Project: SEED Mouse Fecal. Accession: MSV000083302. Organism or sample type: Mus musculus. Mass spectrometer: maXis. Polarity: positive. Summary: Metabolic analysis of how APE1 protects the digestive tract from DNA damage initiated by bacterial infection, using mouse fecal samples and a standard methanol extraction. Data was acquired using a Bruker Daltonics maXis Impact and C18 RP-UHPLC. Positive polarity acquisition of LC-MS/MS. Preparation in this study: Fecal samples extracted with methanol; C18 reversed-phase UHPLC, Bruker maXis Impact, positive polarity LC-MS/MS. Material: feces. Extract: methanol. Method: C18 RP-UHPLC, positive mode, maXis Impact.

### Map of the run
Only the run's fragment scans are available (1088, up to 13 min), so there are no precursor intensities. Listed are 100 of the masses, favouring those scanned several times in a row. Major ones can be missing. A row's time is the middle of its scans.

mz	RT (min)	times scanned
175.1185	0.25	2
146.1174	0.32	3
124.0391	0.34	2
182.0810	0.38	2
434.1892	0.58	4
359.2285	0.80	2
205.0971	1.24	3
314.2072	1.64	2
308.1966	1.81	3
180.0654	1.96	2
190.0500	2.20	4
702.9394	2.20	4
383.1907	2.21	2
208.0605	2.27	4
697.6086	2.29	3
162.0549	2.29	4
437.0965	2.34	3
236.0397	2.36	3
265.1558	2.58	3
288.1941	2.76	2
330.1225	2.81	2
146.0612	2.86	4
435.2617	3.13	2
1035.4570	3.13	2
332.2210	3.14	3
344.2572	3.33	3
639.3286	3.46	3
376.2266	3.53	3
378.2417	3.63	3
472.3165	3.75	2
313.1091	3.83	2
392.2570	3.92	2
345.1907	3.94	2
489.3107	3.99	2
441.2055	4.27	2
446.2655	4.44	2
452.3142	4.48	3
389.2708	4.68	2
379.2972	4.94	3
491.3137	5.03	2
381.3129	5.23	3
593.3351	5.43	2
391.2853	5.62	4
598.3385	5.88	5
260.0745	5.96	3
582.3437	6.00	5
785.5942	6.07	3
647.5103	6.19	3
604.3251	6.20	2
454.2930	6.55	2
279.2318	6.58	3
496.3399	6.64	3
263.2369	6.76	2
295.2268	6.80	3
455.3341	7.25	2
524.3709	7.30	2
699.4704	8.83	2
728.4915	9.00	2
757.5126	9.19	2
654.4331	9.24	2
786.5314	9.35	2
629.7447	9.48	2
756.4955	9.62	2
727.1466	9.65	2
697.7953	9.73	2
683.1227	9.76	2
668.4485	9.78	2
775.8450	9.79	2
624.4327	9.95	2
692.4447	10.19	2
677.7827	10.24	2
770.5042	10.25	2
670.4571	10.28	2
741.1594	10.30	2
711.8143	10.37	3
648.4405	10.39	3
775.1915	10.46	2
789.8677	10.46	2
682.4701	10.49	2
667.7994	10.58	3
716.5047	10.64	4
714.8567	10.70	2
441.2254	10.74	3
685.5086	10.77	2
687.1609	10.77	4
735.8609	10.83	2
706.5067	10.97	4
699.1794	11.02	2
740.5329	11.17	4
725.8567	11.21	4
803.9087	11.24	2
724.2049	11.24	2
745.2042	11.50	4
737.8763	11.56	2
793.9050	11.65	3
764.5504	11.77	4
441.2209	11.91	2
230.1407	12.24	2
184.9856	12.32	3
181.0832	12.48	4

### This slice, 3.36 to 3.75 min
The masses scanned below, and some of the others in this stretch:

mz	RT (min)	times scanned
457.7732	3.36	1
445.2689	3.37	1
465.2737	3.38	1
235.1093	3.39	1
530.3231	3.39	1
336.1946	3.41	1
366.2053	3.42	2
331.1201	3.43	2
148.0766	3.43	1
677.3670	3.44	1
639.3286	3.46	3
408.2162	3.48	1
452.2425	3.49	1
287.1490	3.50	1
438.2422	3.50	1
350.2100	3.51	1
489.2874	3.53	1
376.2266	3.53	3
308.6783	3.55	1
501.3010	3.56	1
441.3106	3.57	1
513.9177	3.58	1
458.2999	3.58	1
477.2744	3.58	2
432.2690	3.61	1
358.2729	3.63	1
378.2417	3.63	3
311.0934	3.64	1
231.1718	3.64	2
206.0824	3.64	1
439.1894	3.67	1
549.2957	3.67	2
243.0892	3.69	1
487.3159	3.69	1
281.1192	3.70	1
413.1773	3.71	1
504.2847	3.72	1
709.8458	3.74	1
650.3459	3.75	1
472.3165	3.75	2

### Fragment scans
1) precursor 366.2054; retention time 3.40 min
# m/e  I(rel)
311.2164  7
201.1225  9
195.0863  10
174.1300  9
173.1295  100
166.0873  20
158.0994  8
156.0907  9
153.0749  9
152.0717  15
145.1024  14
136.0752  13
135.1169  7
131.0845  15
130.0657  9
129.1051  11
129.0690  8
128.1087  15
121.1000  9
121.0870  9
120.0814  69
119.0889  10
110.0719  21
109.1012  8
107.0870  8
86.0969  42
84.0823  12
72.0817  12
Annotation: Tentative composition C18H28N3O5+. Confidence 0.56.
Fragment ions: m/z 72.0817 C4H10N+; m/z 84.0823 C5H10N+; m/z 86.0969 C5H12N+; m/z 107.0870 C8H11+; m/z 109.1012 C8H13+; m/z 110.0719 C5H8N3+; m/z 120.0814 C8H10N+; m/z 121.1000 C9H13+; m/z 129.0690 C10H9+; m/z 130.0657 C9H8N+; m/z 131.0845 C10H11+; m/z 135.1169 C10H15+; m/z 136.0752 C8H10NO+; m/z 145.1024 C11H13+; m/z 152.0717 C8H10NO2+; m/z 153.0749 C5H13O5+; m/z 166.0873 C9H12NO2+; m/z 173.1295 C8H17N2O2+; m/z 201.1225 C9H17N2O3+
Structure candidates for C18H27N3O5 [M+H]+, most likely first: Leu-Ser-Phe, CC(C)CC(N)C(=O)NC(CO)C(=O)NC(Cc1ccccc1)C(=O)O: 0.20; Ser-Leu-Phe, CC(C)CC(NC(=O)C(N)CO)C(=O)NC(Cc1ccccc1)C(=O)O: 0.11; Thr-Val-Phe, CC(C)C(NC(=O)C(N)C(C)O)C(=O)NC(Cc1ccccc1)C(=O)O: 0.07; Ser-Ile-Phe, CCC(C)C(NC(=O)C(N)CO)C(=O)NC(Cc1ccccc1)C(=O)O: 0.05; not listed: 0.57

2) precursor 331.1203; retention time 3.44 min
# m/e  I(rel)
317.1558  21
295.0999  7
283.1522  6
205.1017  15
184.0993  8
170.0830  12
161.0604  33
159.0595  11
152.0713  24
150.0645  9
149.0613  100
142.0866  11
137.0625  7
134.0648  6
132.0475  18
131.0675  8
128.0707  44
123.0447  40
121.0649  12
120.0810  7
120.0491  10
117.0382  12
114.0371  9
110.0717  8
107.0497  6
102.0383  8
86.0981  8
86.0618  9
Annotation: Tentative composition C18H19O6+. This scan alone may not settle the call. Some main peaks are unassigned, so the spectrum may be mixed.

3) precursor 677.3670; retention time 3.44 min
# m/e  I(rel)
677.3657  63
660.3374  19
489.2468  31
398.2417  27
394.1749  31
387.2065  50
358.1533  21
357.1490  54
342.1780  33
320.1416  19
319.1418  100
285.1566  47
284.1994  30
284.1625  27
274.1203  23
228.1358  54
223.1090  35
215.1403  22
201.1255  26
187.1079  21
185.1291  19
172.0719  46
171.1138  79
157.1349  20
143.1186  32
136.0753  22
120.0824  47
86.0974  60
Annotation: Precursor loses NH3 to 660.3374. By mass alone: 157.1349 C8H17N2O+, 86.0974 C5H12N+. No formula scored well. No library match.

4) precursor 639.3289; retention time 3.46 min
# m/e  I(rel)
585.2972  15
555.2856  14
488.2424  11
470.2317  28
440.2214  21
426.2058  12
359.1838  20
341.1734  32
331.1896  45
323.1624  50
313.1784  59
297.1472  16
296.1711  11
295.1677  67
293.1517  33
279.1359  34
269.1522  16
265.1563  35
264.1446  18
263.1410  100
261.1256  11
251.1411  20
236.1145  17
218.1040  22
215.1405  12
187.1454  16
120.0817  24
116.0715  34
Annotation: C30H47N4O11+; most likely C30H46N4O11 as [M+H]+. No structure assigned. This scan alone may not settle the call. Confidence 0.78.
Fragment ions: m/z 116.0715 C5H10NO2+; m/z 120.0817 C8H10N+; m/z 187.1454 C9H19N2O2+; m/z 215.1405 C10H19N2O3+; m/z 218.1040 C9H16NO5+; m/z 236.1145 C9H18NO6+; m/z 426.2058 C16H32N3O10+; m/z 440.2214 C17H34N3O10+; m/z 470.2317 C18H36N3O11+; m/z 555.2856 C29H39N4O7+
Structure candidates for C30H46N4O11 [M+H]+, most likely first: CC(C)CC(NC(=O)C(NCC(=O)C(O)C(O)C(O)CO)C(C)O)C(=O)NC(Cc1ccccc1)C(=O)N1CCCC1C(=O)O (in silico): 0.13; not listed: 0.87

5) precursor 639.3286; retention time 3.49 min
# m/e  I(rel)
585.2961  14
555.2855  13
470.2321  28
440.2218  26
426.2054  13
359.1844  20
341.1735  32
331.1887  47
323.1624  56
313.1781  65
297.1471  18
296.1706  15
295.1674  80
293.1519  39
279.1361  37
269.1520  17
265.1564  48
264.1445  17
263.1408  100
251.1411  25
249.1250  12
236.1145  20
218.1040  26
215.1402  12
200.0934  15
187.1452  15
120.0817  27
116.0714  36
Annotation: C30H47N4O11+; most likely C30H46N4O11 as [M+H]+. No structure assigned. This scan alone may not settle the call. Confidence 0.77.
Fragment ions: m/z 116.0714 C5H10NO2+; m/z 120.0817 C8H10N+; m/z 187.1452 C9H19N2O2+; m/z 200.0934 C9H14NO4+; m/z 215.1402 C10H19N2O3+; m/z 218.1040 C9H16NO5+; m/z 236.1145 C9H18NO6+; m/z 249.1250 C13H17N2O3+; m/z 426.2054 C16H32N3O10+; m/z 440.2218 C17H34N3O10+; m/z 470.2321 C18H36N3O11+; m/z 555.2855 C29H39N4O7+; m/z 585.2961 C30H41N4O8+ (3 H2O lost)
Structure candidates for C30H46N4O11 [M+H]+, most likely first: CC(C)CC(NC(=O)C(NCC(=O)C(O)C(O)C(O)CO)C(C)O)C(=O)NC(Cc1ccccc1)C(=O)N1CCCC1C(=O)O (in silico): 0.07; CCC(C)C(NC(=O)C(NCC(=O)C(O)C(O)C(O)CO)C(C)O)C(=O)NC(Cc1ccccc1)C(=O)N1CCCC1C(=O)O (in silico): 0.06; not listed: 0.87

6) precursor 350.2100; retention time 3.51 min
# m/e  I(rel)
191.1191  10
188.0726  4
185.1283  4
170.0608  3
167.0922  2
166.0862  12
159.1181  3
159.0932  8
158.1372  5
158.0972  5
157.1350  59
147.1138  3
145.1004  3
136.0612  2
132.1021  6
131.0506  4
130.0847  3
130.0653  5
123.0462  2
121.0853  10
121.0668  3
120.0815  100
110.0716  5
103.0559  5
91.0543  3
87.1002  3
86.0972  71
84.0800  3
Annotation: [M+H]+ of C18H27N3O4; a weak lead is Ala-Leu-Phe, CC(C)CC(NC(=O)C(C)N)C(=O)NC(Cc1ccccc1)C(=O)O or something close to it. Confidence 0.52.
Fragment ions: m/z 86.0972 C5H12N+; m/z 110.0716 C5H8N3+; m/z 120.0815 C8H10N+; m/z 130.0653 C9H8N+; m/z 132.1021 C6H14NO2+; m/z 157.1350 C8H17N2O+; m/z 158.0972 C11H12N+; m/z 159.0932 C10H11N2+; m/z 166.0862 C9H12NO2+; m/z 185.1283 C9H17N2O2+; m/z 191.1191 C11H15N2O+
Structure candidates for C18H27N3O4 [M+H]+, most likely first: Ala-Leu-Phe, CC(C)CC(NC(=O)C(C)N)C(=O)NC(Cc1ccccc1)C(=O)O: 0.06; Ala-Ile-Phe, CCC(C)C(NC(=O)C(C)N)C(=O)NC(Cc1ccccc1)C(=O)O: 0.05; Ala-Phe-Leu, CC(C)CC(NC(=O)C(Cc1ccccc1)NC(=O)C(C)N)C(=O)O: 0.05; Leu-Ala-Phe, CC(C)CC(N)C(=O)NC(C)C(=O)NC(Cc1ccccc1)C(=O)O: 0.04; not listed: 0.80

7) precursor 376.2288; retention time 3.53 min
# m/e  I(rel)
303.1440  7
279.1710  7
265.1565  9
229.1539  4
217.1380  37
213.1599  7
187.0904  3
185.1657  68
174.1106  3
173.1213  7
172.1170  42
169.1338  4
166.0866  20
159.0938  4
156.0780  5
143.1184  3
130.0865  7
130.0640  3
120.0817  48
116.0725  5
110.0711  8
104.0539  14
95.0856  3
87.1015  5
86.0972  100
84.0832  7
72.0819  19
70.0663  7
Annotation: [M+H]+ of C17H33N3O4S; a weak lead is Met-Leu-Leu, CSCCC(N)C(=O)NC(CC(C)C)C(=O)NC(CC(C)C)C(=O)O or something close to it. This scan alone may not settle the call. Confidence 0.52.
Fragment ions: m/z 70.0663 C4H8N+; m/z 72.0819 C4H10N+; m/z 86.0972 C5H12N+; m/z 104.0539 C4H10NS+; m/z 110.0711 C5H8N3+; m/z 120.0817 C8H10N+; m/z 130.0865 C6H12NO2+; m/z 166.0866 C9H12NO2+; m/z 169.1338 C9H17N2O+; m/z 172.1170 C9H18NS+; m/z 185.1657 C10H21N2O+; m/z 213.1599 C11H21N2O2+; m/z 217.1380 C10H21N2OS+; m/z 229.1539 C11H21N2O3+; m/z 279.1710 C15H23N2O3+

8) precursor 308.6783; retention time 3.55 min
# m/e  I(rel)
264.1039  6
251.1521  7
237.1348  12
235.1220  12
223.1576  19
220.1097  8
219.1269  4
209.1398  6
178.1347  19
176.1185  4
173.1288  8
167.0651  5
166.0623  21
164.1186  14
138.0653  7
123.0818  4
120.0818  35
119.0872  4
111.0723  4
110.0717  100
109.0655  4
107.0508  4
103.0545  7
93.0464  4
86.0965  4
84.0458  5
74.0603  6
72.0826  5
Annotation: By mass alone: 103.0545 C8H7+, 84.0458 C4H6NO+, 74.0603 C3H8NO+. No formula scored well. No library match.

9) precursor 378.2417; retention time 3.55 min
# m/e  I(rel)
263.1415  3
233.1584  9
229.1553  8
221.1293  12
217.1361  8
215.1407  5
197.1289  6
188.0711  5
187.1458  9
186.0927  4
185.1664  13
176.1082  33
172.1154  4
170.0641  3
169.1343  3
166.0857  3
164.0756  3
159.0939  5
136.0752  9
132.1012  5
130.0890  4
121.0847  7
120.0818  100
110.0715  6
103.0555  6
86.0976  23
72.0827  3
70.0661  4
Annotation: [M+H]+ of C20H31N3O4; a weak lead is Ile-Phe-Val, CCC(C)C(N)C(=O)NC(Cc1ccccc1)C(=O)NC(C(=O)O)C(C)C or something close to it. Confidence 0.51.
Fragment ions: m/z 70.0661 C4H8N+; m/z 86.0976 C5H12N+; m/z 103.0555 C8H7+; m/z 110.0715 C5H8N3+; m/z 120.0818 C8H10N+; m/z 132.1012 C6H14NO2+; m/z 136.0752 C8H10NO+; m/z 176.1082 C11H14NO+; m/z 185.1664 C10H21N2O+; m/z 186.0927 C12H12NO+; m/z 187.1458 C9H19N2O2+; m/z 188.0711 C11H10NO2+; m/z 197.1289 C10H17N2O2+; m/z 215.1407 C10H19N2O3+; m/z 221.1293 C12H17N2O2+; m/z 229.1553 C11H21N2O3+

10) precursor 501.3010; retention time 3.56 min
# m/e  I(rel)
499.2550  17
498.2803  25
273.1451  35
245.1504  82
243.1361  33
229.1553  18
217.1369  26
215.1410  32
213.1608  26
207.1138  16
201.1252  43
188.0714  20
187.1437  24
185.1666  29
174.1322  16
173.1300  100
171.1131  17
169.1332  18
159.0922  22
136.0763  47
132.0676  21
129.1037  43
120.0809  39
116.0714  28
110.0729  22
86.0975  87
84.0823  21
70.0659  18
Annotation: By mass alone: 129.1037 C6H13N2O+, 120.0809 C8H10N+, 116.0714 C5H10NO2+, 86.0975 C5H12N+, 84.0823 C5H10N+, 70.0659 C4H8N+. No formula scored well. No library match.

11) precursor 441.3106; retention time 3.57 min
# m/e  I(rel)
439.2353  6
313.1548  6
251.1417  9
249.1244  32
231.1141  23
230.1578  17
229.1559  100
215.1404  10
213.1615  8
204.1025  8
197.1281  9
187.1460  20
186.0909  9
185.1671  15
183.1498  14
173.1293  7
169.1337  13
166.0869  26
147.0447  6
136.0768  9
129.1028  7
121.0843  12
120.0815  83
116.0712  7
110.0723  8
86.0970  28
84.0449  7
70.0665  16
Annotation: C22H41N4O5+; most likely C22H40N4O5 as [M+H]+. No structure assigned. Confidence 0.95.
Fragment ions: m/z 70.0665 C4H8N+; m/z 84.0449 C4H6NO+; m/z 86.0970 C5H12N+; m/z 110.0723 C5H8N3+; m/z 116.0712 C5H10NO2+; m/z 120.0815 C8H10N+; m/z 129.1028 C6H13N2O+; m/z 136.0768 C8H10NO+; m/z 147.0447 C9H7O2+; m/z 166.0869 C9H12NO2+; m/z 169.1337 C9H17N2O+; m/z 173.1293 C8H17N2O2+; m/z 183.1498 C10H19N2O+; m/z 186.0909 C12H12NO+; m/z 197.1281 C10H17N2O2+; m/z 204.1025 C12H14NO2+; m/z 213.1615 C11H21N2O2+; m/z 215.1404 C10H19N2O3+; m/z 229.1559 C11H21N2O3+; m/z 231.1141 C13H15N2O2+

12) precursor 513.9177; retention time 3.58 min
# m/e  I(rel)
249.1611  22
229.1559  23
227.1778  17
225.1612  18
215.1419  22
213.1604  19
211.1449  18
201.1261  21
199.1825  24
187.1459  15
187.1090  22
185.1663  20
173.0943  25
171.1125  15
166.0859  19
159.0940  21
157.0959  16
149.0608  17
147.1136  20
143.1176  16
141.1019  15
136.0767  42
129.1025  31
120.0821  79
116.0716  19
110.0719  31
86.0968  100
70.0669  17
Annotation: By mass alone: 136.0767 C8H10NO+, 116.0716 C5H10NO2+, 86.0968 C5H12N+. No formula scored well. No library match.

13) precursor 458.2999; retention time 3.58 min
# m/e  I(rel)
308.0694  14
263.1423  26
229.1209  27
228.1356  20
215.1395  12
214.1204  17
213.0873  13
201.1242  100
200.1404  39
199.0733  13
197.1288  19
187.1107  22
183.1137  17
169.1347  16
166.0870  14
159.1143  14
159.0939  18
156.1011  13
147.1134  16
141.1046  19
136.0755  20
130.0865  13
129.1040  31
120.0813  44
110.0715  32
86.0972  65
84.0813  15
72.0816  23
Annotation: By mass alone: 169.1347 C9H17N2O+, 120.0813 C8H10N+, 86.0972 C5H12N+, 84.0813 C5H10N+, 72.0816 C4H10N+. No formula scored well. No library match.

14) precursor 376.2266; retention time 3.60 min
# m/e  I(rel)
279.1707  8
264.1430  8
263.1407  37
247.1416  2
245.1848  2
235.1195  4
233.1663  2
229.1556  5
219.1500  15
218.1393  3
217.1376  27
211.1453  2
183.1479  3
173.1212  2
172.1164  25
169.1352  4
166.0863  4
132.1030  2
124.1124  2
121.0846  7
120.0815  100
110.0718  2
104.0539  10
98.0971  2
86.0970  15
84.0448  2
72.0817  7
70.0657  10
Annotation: [M+H]+ of C17H33N3O4S; a weak lead is Met-Leu-Leu, CSCCC(N)C(=O)NC(CC(C)C)C(=O)NC(CC(C)C)C(=O)O or something close to it. This scan alone may not settle the call. Confidence 0.52.
Fragment ions: m/z 70.0657 C4H8N+; m/z 72.0817 C4H10N+; m/z 86.0970 C5H12N+; m/z 104.0539 C4H10NS+; m/z 120.0815 C8H10N+; m/z 169.1352 C9H17N2O+; m/z 172.1164 C9H18NS+; m/z 217.1376 C10H21N2OS+; m/z 229.1556 C11H21N2O3+; m/z 263.1407 C11H23N2O3S+; m/z 279.1707 C15H23N2O3+

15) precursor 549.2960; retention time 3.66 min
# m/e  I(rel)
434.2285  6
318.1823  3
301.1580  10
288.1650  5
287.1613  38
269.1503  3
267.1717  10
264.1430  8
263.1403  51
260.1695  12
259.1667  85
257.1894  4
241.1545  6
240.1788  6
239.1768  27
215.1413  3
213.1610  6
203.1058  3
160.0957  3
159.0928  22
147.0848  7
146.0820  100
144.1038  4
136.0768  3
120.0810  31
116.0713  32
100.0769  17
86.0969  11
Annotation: By mass alone: 120.0810 C8H10N+, 116.0713 C5H10NO2+, 100.0769 C5H10NO+, 86.0969 C5H12N+. No formula scored well. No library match.

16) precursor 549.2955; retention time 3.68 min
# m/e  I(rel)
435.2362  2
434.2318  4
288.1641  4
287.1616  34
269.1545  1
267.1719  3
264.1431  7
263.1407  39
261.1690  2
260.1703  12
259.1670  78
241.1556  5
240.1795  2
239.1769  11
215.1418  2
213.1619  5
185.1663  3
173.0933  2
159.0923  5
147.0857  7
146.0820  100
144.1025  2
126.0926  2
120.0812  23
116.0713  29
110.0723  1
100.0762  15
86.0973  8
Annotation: By mass alone: 120.0812 C8H10N+, 116.0713 C5H10NO2+, 86.0973 C5H12N+. No formula scored well. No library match.

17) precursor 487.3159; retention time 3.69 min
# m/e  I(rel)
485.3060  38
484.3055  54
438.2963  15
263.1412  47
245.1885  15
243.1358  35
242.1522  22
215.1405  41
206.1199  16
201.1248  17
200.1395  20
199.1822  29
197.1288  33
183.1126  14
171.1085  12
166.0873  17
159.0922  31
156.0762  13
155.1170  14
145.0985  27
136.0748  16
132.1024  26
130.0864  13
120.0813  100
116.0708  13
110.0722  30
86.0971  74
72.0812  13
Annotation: C23H43N4O7+; most likely C23H42N4O7 as [M+H]+. No structure assigned. This scan alone may not settle the call. Confidence 0.75.
Fragment ions: m/z 72.0812 C4H10N+; m/z 86.0971 C5H12N+; m/z 110.0722 C5H8N3+; m/z 116.0708 C5H10NO2+; m/z 120.0813 C8H10N+; m/z 130.0864 C6H12NO2+; m/z 132.1024 C6H14NO2+; m/z 136.0748 C8H10NO+; m/z 145.0985 C6H13N2O2+; m/z 155.1170 C8H15N2O+; m/z 156.0762 C6H10N3O2+; m/z 159.0922 C10H11N2+; m/z 166.0873 C9H12NO2+; m/z 183.1126 C9H15N2O2+; m/z 197.1288 C10H17N2O2+; m/z 199.1822 C11H23N2O+; m/z 200.1395 C9H18N3O2+; m/z 201.1248 C9H17N2O3+; m/z 215.1405 C10H19N2O3+; m/z 243.1358 C11H19N2O4+

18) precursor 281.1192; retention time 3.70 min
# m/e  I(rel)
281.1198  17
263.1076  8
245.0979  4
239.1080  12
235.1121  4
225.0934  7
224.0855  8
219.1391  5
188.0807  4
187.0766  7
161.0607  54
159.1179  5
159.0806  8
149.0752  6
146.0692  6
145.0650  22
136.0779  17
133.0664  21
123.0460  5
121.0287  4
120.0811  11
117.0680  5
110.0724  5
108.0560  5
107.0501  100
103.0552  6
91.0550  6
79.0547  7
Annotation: Precursor loses C2H2O to 239.1080. By mass alone: 159.1179 C12H15+, 120.0811 C8H10N+, 107.0501 C7H7O+, 103.0552 C8H7+, 91.0550 C7H7+, 79.0547 C6H7+. No formula scored well. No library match.

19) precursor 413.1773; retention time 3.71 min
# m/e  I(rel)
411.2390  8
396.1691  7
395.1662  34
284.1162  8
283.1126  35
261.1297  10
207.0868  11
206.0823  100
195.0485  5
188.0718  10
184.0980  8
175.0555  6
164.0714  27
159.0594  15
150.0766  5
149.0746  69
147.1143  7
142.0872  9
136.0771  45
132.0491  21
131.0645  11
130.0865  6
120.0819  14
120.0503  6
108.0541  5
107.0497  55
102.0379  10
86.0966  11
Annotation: C19H29N2O6S+; most likely C19H28N2O6S as [M+H]+. No structure assigned. This scan alone may not settle the call. Confidence 0.85.
Fragment ions: m/z 86.0966 C5H12N+; m/z 102.0379 C4H8NS+; m/z 107.0497 C7H7O+; m/z 120.0819 C8H10N+; m/z 130.0865 C6H12NO2+; m/z 131.0645 C5H11N2S+; m/z 132.0491 C5H10NOS+; m/z 136.0771 C8H10NO+; m/z 142.0872 C7H12NO2+; m/z 147.1143 C6H15N2O2+; m/z 149.0746 C5H13N2OS+; m/z 159.0594 C6H11N2OS+; m/z 164.0714 C9H10NO2+; m/z 184.0980 C9H14NO3+; m/z 188.0718 C11H10NO2+; m/z 195.0485 C10H11O2S+; m/z 206.0823 C11H12NO3+; m/z 261.1297 C16H21OS+; m/z 395.1662 C19H27N2O5S+ (H2O lost)
Structure candidates for C19H28N2O6S [M+H]+, most likely first: CC(C)(CO)C(O)C(=O)NCCC(=O)NCCSC(=O)Cc1ccc(O)cc1 (in silico): 0.14; not listed: 0.86

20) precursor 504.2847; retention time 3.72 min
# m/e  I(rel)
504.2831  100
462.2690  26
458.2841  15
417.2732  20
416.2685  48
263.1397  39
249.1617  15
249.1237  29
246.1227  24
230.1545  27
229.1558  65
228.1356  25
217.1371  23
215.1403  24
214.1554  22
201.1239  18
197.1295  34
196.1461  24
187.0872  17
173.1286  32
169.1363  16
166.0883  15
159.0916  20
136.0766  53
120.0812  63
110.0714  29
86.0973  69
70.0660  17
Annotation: C25H38N5O6+; most likely C25H37N5O6 as [M+H]+. No structure assigned. Confidence 0.74.
Fragment ions: m/z 70.0660 C4H8N+; m/z 86.0973 C5H12N+; m/z 110.0714 C5H8N3+; m/z 120.0812 C8H10N+; m/z 136.0766 C8H10NO+; m/z 159.0916 C10H11N2+; m/z 173.1286 C8H17N2O2+; m/z 187.0872 C11H11N2O+; m/z 197.1295 C10H17N2O2+; m/z 201.1239 C9H17N2O3+; m/z 214.1554 C10H20N3O2+; m/z 215.1403 C10H19N2O3+; m/z 229.1558 C11H21N2O3+; m/z 230.1545 C15H20NO+; m/z 246.1227 C13H16N3O2+; m/z 249.1237 C13H17N2O3+; m/z 263.1397 C14H19N2O3+; m/z 416.2685 C22H34N5O3+ (C3H4O3 lost); m/z 462.2690 C23H36N5O5+ (C2H2O lost); m/z 504.2831 precursor

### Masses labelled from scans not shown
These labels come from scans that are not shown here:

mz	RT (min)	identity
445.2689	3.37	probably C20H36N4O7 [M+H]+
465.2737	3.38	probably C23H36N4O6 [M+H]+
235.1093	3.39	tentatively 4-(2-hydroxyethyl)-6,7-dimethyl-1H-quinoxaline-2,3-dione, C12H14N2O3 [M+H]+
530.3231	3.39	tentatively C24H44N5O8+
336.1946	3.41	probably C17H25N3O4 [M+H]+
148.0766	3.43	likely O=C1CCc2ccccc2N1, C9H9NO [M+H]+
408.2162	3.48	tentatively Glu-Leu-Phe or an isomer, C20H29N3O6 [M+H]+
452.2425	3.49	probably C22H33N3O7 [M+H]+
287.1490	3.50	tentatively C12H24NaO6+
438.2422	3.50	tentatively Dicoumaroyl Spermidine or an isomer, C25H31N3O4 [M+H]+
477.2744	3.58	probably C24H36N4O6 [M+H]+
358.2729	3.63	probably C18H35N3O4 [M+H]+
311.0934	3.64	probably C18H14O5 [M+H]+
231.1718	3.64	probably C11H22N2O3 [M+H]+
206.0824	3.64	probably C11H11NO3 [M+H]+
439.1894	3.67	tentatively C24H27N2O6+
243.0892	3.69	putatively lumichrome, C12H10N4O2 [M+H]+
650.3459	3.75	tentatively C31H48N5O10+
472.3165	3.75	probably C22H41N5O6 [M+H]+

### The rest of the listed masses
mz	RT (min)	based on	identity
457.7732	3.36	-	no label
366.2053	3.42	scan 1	tentatively C18H28N3O5+
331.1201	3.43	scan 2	tentatively C18H19O6+ (the spectrum may be mixed)
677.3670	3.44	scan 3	no label
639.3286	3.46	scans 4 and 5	probably C30H46N4O11 [M+H]+
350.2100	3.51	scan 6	tentatively Ala-Leu-Phe or an isomer, C18H27N3O4 [M+H]+
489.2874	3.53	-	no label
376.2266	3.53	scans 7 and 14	tentatively Met-Leu-Leu or an isomer, C17H33N3O4S [M+H]+
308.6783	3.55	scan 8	no label
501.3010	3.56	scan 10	no label
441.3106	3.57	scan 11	probably C22H40N4O5 [M+H]+
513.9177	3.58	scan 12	no label
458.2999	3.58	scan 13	no label
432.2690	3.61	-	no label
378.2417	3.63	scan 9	tentatively Ile-Phe-Val or an isomer, C20H31N3O4 [M+H]+
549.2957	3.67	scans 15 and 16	no label
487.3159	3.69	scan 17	probably C23H42N4O7 [M+H]+
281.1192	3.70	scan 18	no label
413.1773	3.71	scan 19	probably C19H28N2O6S [M+H]+
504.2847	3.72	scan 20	probably C25H37N5O6 [M+H]+
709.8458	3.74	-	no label